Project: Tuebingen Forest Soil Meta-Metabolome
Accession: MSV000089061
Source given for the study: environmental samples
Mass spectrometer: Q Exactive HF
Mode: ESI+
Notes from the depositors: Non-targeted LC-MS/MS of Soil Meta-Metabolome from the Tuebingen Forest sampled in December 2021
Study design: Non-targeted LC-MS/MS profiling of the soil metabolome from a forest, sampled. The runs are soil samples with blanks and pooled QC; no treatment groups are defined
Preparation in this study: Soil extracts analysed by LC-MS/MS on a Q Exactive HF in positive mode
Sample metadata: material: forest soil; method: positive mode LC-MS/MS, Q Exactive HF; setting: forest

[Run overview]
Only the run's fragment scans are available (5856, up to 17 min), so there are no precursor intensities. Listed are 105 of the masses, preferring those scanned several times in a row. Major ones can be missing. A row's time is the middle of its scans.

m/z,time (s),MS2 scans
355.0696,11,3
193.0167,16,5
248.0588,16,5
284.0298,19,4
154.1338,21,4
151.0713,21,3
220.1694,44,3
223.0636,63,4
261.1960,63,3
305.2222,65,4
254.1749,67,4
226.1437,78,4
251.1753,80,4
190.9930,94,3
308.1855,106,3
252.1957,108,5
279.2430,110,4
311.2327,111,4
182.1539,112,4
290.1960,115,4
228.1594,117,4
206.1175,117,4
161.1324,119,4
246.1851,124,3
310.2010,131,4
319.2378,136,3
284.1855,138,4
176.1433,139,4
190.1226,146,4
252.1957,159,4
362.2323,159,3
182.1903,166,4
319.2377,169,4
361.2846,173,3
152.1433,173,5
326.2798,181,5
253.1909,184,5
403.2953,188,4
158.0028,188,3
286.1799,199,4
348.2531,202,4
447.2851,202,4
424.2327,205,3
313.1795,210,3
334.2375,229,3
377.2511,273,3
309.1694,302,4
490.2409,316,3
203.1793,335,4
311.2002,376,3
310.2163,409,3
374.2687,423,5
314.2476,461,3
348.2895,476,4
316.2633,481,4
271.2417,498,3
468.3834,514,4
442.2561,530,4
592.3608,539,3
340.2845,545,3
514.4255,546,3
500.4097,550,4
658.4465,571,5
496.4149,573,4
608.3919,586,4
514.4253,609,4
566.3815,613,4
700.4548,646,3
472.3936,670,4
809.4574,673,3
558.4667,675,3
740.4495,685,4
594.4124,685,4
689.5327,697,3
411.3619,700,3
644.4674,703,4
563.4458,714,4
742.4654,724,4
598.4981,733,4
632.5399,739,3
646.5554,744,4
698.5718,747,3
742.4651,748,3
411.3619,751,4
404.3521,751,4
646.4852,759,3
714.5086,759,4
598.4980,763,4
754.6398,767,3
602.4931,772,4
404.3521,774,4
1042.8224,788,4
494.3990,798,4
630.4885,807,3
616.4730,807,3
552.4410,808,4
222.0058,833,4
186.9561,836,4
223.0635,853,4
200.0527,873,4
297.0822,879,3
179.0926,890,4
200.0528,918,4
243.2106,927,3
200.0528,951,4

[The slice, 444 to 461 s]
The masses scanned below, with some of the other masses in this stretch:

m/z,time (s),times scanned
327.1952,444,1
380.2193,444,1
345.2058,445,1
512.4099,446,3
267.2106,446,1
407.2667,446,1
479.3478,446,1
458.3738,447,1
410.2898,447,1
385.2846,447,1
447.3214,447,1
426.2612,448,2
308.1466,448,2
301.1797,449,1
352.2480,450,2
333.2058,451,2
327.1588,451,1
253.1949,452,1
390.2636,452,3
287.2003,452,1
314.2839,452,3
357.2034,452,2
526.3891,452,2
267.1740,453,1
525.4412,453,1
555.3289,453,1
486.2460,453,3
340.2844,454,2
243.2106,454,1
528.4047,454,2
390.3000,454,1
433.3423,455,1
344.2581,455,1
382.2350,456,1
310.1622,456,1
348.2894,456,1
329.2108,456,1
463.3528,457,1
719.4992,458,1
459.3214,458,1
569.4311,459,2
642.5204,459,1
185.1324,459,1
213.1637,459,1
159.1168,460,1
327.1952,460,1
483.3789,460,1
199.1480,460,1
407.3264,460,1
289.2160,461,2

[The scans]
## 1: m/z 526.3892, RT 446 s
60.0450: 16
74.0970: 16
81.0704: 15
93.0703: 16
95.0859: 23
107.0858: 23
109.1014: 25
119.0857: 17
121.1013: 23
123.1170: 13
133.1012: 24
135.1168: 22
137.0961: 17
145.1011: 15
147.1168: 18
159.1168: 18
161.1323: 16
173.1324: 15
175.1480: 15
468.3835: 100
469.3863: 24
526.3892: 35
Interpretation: The ion is C33H52NO4+.
Fragment ions: m/z 526.3892 C33H52NO4+ (precursor); m/z 468.3835 C31H50NO2+ loss of C2H2O2; m/z 175.1480 C13H19+; m/z 137.0961 C9H13O+; m/z 119.0857 C9H11+; m/z 109.1014 C8H13+; m/z 107.0858 C8H11+; m/z 95.0859 C7H11+; m/z 93.0703 C7H9+; m/z 81.0704 C6H9+; m/z 74.0970 C4H12N+; m/z 60.0450 C2H6NO+

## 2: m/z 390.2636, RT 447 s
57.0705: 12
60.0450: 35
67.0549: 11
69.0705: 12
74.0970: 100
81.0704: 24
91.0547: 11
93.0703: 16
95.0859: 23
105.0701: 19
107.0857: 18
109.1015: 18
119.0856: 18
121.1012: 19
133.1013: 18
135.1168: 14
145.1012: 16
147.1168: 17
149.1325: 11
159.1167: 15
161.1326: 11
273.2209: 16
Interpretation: The ion is C23H36NO4+.
Fragment ions: m/z 273.2209 C19H29O+; m/z 119.0856 C9H11+; m/z 109.1015 C8H13+; m/z 107.0857 C8H11+; m/z 105.0701 C8H9+; m/z 95.0859 C7H11+; m/z 93.0703 C7H9+; m/z 91.0547 C7H7+; m/z 81.0704 C6H9+; m/z 74.0970 C4H12N+; m/z 69.0705 C5H9+; m/z 67.0549 C5H7+; m/z 60.0450 C2H6NO+; m/z 57.0705 C4H9+

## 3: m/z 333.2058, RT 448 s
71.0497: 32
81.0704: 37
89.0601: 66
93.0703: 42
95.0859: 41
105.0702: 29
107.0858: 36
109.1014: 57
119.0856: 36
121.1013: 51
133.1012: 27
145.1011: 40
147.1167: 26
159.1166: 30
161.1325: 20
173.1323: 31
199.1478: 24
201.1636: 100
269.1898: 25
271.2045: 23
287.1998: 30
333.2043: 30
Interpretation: Likely formula C20H28O4 ([M+H]+, ion C20H29O4+).
Candidates for C20H28O4 [M+H]+, with the chance of each: Marrubiin, CC1CC2OC(=O)C3(C)CCCC(C)(C23)C1(O)CCc1ccoc1, p=0.07; CC(C)(O)c1ccc2c(c1)C(O)CC1C(C)(C(=O)O)CCCC21C, p=0.07; something else, p=0.86
Fragment ions: m/z 333.2043 C20H29O4+ (precursor); m/z 269.1898 C19H25O+ loss of CH2O2 + H2O; m/z 201.1636 C15H21+; m/z 199.1478 C15H19+; m/z 119.0856 C9H11+; m/z 109.1014 C8H13+; m/z 107.0858 C8H11+; m/z 105.0702 C8H9+; m/z 95.0859 C7H11+; m/z 93.0703 C7H9+; m/z 81.0704 C6H9+; m/z 71.0497 C4H7O+

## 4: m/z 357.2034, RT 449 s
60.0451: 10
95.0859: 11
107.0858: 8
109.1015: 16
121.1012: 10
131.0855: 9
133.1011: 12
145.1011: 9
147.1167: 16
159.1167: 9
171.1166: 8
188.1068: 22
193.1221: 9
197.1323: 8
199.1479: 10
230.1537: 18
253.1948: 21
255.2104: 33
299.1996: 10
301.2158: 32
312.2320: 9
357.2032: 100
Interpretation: Likely formula C20H30O4 ([M+Na]+, ion C20H30NaO4+).
Fragment ions: m/z 357.2032 C20H30NaO4+ (precursor); m/z 255.2104 C19H27+; m/z 253.1948 C19H25+; m/z 199.1479 C15H19+; m/z 197.1323 C15H17+; m/z 193.1221 C12H17O2+; m/z 109.1015 C8H13+; m/z 107.0858 C8H11+; m/z 95.0859 C7H11+

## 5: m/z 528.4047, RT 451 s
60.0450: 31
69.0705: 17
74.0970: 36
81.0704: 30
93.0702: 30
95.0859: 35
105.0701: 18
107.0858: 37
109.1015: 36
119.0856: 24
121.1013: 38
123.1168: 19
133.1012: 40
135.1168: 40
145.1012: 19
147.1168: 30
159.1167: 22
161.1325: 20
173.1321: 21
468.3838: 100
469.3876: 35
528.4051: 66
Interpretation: Ion formula probably C33H54NO4+.
Fragment ions: m/z 528.4051 C33H54NO4+ (precursor); m/z 468.3838 C31H50NO2+ loss of C2H4O2; m/z 119.0856 C9H11+; m/z 109.1015 C8H13+; m/z 107.0858 C8H11+; m/z 105.0701 C8H9+; m/z 95.0859 C7H11+; m/z 93.0702 C7H9+; m/z 81.0704 C6H9+; m/z 74.0970 C4H12N+; m/z 69.0705 C5H9+; m/z 60.0450 C2H6NO+

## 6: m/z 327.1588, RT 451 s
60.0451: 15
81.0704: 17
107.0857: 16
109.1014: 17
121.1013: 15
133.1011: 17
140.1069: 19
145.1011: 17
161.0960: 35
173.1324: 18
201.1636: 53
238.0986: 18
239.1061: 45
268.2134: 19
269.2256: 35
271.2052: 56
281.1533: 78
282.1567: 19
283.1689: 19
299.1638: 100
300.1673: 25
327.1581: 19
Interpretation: The ion is C20H23O4+.
Fragment ions: m/z 327.1581 C20H23O4+ (precursor); m/z 299.1638 C19H23O3+ loss of CO; m/z 283.1689 C19H23O2+ loss of CO2; m/z 281.1533 C19H21O2+ loss of CH2O2; m/z 239.1061 C16H15O2+ loss of C4H8O2; m/z 238.0986 C16H14O2+•; m/z 161.0960 C11H13O+; m/z 109.1014 C8H13+; m/z 107.0857 C8H11+; m/z 81.0704 C6H9+

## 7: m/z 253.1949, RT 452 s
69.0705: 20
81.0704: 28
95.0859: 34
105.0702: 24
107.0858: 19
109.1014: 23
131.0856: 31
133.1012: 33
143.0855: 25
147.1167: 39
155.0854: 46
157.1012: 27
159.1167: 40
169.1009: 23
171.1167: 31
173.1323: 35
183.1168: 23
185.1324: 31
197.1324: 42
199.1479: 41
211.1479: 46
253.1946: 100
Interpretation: The ion is C19H25+.
Fragment ions: m/z 253.1946 C19H25+ (precursor); m/z 211.1479 C16H19+ loss of C3H6; m/z 199.1479 C15H19+ loss of C4H6; m/z 197.1324 C15H17+ loss of C4H8; m/z 183.1168 C14H15+ loss of C5H10; m/z 169.1009 C13H13+ loss of C6H12; m/z 155.0854 C12H11+ loss of C7H14; m/z 143.0855 C11H11+; m/z 109.1014 C8H13+; m/z 107.0858 C8H11+; m/z 105.0702 C8H9+; m/z 95.0859 C7H11+; m/z 81.0704 C6H9+; m/z 69.0705 C5H9+

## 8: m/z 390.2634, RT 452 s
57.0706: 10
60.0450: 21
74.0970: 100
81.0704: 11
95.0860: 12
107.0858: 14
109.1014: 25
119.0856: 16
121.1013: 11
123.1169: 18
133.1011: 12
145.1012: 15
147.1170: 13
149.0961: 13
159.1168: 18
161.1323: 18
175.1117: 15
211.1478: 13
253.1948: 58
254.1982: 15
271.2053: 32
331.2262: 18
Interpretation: The ion is C23H36NO4+.
Fragment ions: m/z 331.2262 C21H31O3+ loss of C2H5NO; m/z 271.2053 C19H27O+; m/z 253.1948 C19H25+; m/z 211.1478 C16H19+; m/z 175.1117 C12H15O+; m/z 149.0961 C10H13O+; m/z 119.0856 C9H11+; m/z 109.1014 C8H13+; m/z 107.0858 C8H11+; m/z 95.0860 C7H11+; m/z 81.0704 C6H9+; m/z 74.0970 C4H12N+; m/z 60.0450 C2H6NO+; m/z 57.0706 C4H9+

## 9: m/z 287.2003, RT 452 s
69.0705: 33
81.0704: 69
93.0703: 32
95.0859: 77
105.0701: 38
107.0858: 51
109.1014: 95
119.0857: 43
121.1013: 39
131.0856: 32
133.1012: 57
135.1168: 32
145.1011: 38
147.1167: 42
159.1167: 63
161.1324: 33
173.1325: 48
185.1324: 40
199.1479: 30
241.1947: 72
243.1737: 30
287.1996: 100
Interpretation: The ion is C19H27O2+.
Fragment ions: m/z 287.1996 C19H27O2+ (precursor); m/z 243.1737 C17H23O+ loss of C2H4O; m/z 241.1947 C18H25+ loss of CH2O2; m/z 199.1479 C15H19+ loss of C4H8O2; m/z 119.0857 C9H11+; m/z 109.1014 C8H13+; m/z 107.0858 C8H11+; m/z 105.0701 C8H9+; m/z 95.0859 C7H11+; m/z 93.0703 C7H9+; m/z 81.0704 C6H9+; m/z 69.0705 C5H9+

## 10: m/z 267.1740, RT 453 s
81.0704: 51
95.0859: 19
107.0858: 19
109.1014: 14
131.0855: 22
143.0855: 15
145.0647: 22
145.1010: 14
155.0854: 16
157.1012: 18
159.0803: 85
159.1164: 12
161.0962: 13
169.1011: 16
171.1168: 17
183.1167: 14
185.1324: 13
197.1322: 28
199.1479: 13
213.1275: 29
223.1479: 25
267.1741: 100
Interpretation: The ion is C19H23O+.
Fragment ions: m/z 267.1741 C19H23O+ (precursor); m/z 223.1479 C17H19+ loss of C2H4O; m/z 213.1275 C15H17O+ loss of C4H6; m/z 199.1479 C15H19+ loss of C4H4O; m/z 197.1322 C15H17+ loss of C4H6O; m/z 183.1167 C14H15+ loss of C5H8O; m/z 169.1011 C13H13+ loss of C6H10O; m/z 161.0962 C11H13O+; m/z 159.0803 C11H11O+; m/z 155.0854 C12H11+; m/z 145.0647 C10H9O+; m/z 143.0855 C11H11+; m/z 109.1014 C8H13+; m/z 107.0858 C8H11+; m/z 95.0859 C7H11+; m/z 81.0704 C6H9+

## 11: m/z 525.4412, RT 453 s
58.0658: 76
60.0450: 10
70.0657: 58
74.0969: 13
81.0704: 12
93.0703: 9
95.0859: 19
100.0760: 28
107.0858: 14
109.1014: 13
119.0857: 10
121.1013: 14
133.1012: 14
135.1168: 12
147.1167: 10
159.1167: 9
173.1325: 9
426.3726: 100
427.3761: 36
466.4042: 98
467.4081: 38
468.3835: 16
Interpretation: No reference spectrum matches. Formula: undetermined. By mass alone: 119.0857 C9H11+, 109.1014 C8H13+, 107.0858 C8H11+, 100.0760 C5H10NO+, 95.0859 C7H11+, 93.0703 C7H9+, 81.0704 C6H9+, 74.0969 C4H12N+.

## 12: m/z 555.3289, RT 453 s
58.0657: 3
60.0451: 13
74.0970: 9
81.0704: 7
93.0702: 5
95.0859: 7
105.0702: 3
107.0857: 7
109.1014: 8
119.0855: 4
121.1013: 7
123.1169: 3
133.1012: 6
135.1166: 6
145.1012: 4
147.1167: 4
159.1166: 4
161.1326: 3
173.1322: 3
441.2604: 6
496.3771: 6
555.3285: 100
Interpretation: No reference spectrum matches. Formula: undetermined. By mass alone: 119.0855 C9H11+, 109.1014 C8H13+, 107.0857 C8H11+, 105.0702 C8H9+, 95.0859 C7H11+, 93.0702 C7H9+, 81.0704 C6H9+.

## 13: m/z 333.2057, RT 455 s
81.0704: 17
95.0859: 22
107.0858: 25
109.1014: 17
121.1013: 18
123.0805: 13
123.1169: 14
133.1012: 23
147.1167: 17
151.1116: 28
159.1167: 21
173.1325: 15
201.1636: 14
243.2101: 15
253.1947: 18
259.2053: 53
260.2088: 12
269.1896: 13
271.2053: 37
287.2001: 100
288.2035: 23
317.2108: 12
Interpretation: Likely formula C20H28O4 ([M+H]+, ion C20H29O4+).
Candidates for C20H28O4 [M+H]+, with the chance of each: Gibberellin A12, C=C1CC23CC1CCC2C1(C)CCCC(C)(C(=O)O)C1C3C(=O)O, p=0.32; something else, p=0.68
Fragment ions: m/z 287.2001 C19H27O2+ loss of CH2O2; m/z 271.2053 C19H27O+ loss of CH2O3; m/z 269.1896 C19H25O+ loss of CH2O2 + H2O; m/z 259.2053 C18H27O+ loss of C2H2O3; m/z 253.1947 C19H25+ loss of CH4O4; m/z 243.2101 C18H27+ loss of C2H2O4; m/z 201.1636 C15H21+; m/z 151.1116 C10H15O+; m/z 123.0805 C8H11O+; m/z 109.1014 C8H13+; m/z 107.0858 C8H11+; m/z 95.0859 C7H11+; m/z 81.0704 C6H9+

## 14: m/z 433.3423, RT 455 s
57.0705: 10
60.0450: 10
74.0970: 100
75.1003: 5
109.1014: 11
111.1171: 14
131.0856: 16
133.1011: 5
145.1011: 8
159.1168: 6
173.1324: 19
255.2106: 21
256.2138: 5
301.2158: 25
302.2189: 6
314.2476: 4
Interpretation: Ion formula probably C26H45N2O3+.
Fragment ions: m/z 314.2476 C21H32NO+; m/z 301.2158 C20H29O2+; m/z 255.2106 C19H27+; m/z 111.1171 C8H15+; m/z 109.1014 C8H13+; m/z 74.0970 C4H12N+; m/z 60.0450 C2H6NO+; m/z 57.0705 C4H9+

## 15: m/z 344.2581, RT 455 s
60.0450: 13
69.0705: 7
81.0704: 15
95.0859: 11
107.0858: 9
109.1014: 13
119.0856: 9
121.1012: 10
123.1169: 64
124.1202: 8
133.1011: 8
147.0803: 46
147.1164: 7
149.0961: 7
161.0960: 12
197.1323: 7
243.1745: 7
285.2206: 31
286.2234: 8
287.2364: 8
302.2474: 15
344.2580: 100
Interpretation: Likely formula C22H33NO2 ([M+H]+, ion C22H34NO2+).
Fragment ions: m/z 344.2580 C22H34NO2+ (precursor); m/z 302.2474 C20H32NO+ loss of C2H2O; m/z 287.2364 C20H31O+ loss of C2H3NO; m/z 285.2206 C20H29O+ loss of C2H5NO; m/z 243.1745 C17H23O+; m/z 197.1323 C15H17+; m/z 161.0960 C11H13O+; m/z 149.0961 C10H13O+; m/z 147.0803 C10H11O+; m/z 119.0856 C9H11+; m/z 109.1014 C8H13+; m/z 107.0858 C8H11+; m/z 95.0859 C7H11+; m/z 81.0704 C6H9+; m/z 69.0705 C5H9+; m/z 60.0450 C2H6NO+

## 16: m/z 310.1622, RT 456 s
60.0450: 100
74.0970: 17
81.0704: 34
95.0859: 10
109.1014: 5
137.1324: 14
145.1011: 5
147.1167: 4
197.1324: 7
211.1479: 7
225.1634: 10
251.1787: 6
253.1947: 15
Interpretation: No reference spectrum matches. Formula: undetermined. By mass alone: 137.1324 C10H17+, 95.0859 C7H11+, 81.0704 C6H9+.

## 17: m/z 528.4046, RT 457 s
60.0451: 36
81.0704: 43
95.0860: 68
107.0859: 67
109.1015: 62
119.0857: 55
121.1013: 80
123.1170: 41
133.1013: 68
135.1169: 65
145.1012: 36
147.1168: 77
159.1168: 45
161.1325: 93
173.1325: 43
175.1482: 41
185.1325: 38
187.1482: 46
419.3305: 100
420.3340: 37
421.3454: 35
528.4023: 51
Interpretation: The ion is C33H54NO4+.
Fragment ions: m/z 528.4023 C33H54NO4+ (precursor); m/z 419.3305 C30H43O+; m/z 187.1482 C14H19+; m/z 175.1482 C13H19+; m/z 119.0857 C9H11+; m/z 109.1015 C8H13+; m/z 107.0859 C8H11+; m/z 95.0860 C7H11+; m/z 81.0704 C6H9+

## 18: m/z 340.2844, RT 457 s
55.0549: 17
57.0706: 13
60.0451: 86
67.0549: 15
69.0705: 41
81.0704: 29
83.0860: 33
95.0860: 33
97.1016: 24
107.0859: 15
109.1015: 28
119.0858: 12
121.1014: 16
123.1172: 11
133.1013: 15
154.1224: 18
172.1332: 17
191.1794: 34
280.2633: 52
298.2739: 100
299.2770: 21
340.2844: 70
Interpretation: Likely formula C20H37NO3 ([M+H]+, ion C20H38NO3+). Likely class: Fatty Acyls.
Fragment ions: m/z 340.2844 C20H38NO3+ (precursor); m/z 298.2739 C18H36NO2+ loss of C2H2O; m/z 280.2633 C18H34NO+ loss of C2H4O2; m/z 191.1794 C14H23+; m/z 172.1332 C9H18NO2+; m/z 154.1224 C9H16NO+; m/z 119.0858 C9H11+; m/z 109.1015 C8H13+; m/z 107.0859 C8H11+; m/z 97.1016 C7H13+; m/z 95.0860 C7H11+; m/z 83.0860 C6H11+; m/z 81.0704 C6H9+; m/z 69.0705 C5H9+; m/z 67.0549 C5H7+; m/z 60.0451 C2H6NO+; m/z 57.0706 C4H9+; m/z 55.0549 C4H7+

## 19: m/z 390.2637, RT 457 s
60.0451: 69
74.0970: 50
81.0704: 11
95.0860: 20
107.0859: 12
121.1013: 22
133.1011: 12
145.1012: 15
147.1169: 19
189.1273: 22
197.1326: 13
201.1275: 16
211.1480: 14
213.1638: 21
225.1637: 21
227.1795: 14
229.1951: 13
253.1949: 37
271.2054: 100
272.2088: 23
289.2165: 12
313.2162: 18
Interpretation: The ion is C23H36NO4+.
Fragment ions: m/z 313.2162 C21H29O2+ loss of C2H7NO2; m/z 289.2165 C19H29O2+; m/z 271.2054 C19H27O+; m/z 253.1949 C19H25+; m/z 229.1951 C17H25+; m/z 227.1795 C17H23+; m/z 225.1637 C17H21+; m/z 213.1638 C16H21+; m/z 211.1480 C16H19+; m/z 201.1275 C14H17O+; m/z 197.1326 C15H17+; m/z 189.1273 C13H17O+; m/z 107.0859 C8H11+; m/z 95.0860 C7H11+; m/z 81.0704 C6H9+

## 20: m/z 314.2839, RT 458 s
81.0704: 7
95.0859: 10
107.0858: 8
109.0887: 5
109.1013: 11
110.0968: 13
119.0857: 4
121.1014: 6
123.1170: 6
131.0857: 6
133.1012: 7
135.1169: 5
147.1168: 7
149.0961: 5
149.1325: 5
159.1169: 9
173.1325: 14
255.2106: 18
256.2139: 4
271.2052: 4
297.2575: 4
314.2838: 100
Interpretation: Ion formula probably C22H36N+. This ion alone may not settle the call.
Fragment ions: m/z 314.2838 C22H36N+ (precursor); m/z 297.2575 C22H33+ loss of NH3; m/z 255.2106 C19H27+ loss of C3H9N; m/z 119.0857 C9H11+; m/z 110.0968 C7H12N+; m/z 109.1013 C8H13+; m/z 107.0858 C8H11+; m/z 95.0859 C7H11+; m/z 81.0704 C6H9+

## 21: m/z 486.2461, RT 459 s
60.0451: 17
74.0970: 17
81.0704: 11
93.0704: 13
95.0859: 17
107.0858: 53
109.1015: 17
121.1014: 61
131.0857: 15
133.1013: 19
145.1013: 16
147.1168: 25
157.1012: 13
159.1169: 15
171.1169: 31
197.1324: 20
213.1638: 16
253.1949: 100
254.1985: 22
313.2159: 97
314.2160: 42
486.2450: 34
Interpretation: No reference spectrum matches. Formula: undetermined. By mass alone: 109.1015 C8H13+, 107.0858 C8H11+, 95.0859 C7H11+, 93.0704 C7H9+, 81.0704 C6H9+.

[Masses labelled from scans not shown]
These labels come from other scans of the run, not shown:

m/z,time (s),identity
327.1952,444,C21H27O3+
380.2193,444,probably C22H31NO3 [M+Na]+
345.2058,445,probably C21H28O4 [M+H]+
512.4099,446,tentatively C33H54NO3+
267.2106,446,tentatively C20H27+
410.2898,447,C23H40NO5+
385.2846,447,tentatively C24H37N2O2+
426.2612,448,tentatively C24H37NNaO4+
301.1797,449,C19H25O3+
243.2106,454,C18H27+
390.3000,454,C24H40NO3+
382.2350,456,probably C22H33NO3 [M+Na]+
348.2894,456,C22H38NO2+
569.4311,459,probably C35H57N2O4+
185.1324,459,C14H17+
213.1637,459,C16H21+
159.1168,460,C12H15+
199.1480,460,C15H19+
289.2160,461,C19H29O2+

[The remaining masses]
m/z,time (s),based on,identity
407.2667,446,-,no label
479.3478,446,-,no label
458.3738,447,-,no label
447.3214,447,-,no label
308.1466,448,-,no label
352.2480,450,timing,probably [M+NH4]+ of the molecule that gives 357.2034 (C20H30O4)
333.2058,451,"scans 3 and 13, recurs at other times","probably C20H28O4 [M+H]+ (perhaps background, or a peak's tail)"
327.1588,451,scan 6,C20H23O4+
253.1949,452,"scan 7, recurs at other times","C19H25+ (perhaps background, or a peak's tail)"
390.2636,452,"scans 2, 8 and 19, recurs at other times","C23H36NO4+ (perhaps background, or a peak's tail)"
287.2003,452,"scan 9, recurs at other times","C19H27O2+ (perhaps background, or a peak's tail)"
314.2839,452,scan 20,tentatively C22H36N+
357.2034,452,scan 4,probably C20H30O4 [M+Na]+
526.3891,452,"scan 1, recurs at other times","C33H52NO4+ (perhaps background, or a peak's tail)"
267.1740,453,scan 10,C19H23O+
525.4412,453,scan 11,no label
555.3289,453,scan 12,no label
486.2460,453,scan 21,no label
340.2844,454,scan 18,probably C20H37NO3 [M+H]+
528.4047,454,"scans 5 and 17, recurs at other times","tentatively C33H54NO4+ (perhaps background, or a peak's tail)"
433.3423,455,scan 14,tentatively C26H45N2O3+
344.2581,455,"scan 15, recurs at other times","probably C22H33NO2 [M+H]+ (perhaps background, or a peak's tail)"
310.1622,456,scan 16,no label
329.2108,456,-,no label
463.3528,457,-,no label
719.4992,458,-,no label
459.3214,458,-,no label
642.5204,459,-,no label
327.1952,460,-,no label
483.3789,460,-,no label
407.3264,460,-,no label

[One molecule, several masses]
- At 452 s, 2 masses probably come from one molecule, C20H30O4: 357.2034 [M+Na]+ and 352.2480 [M+NH4]+.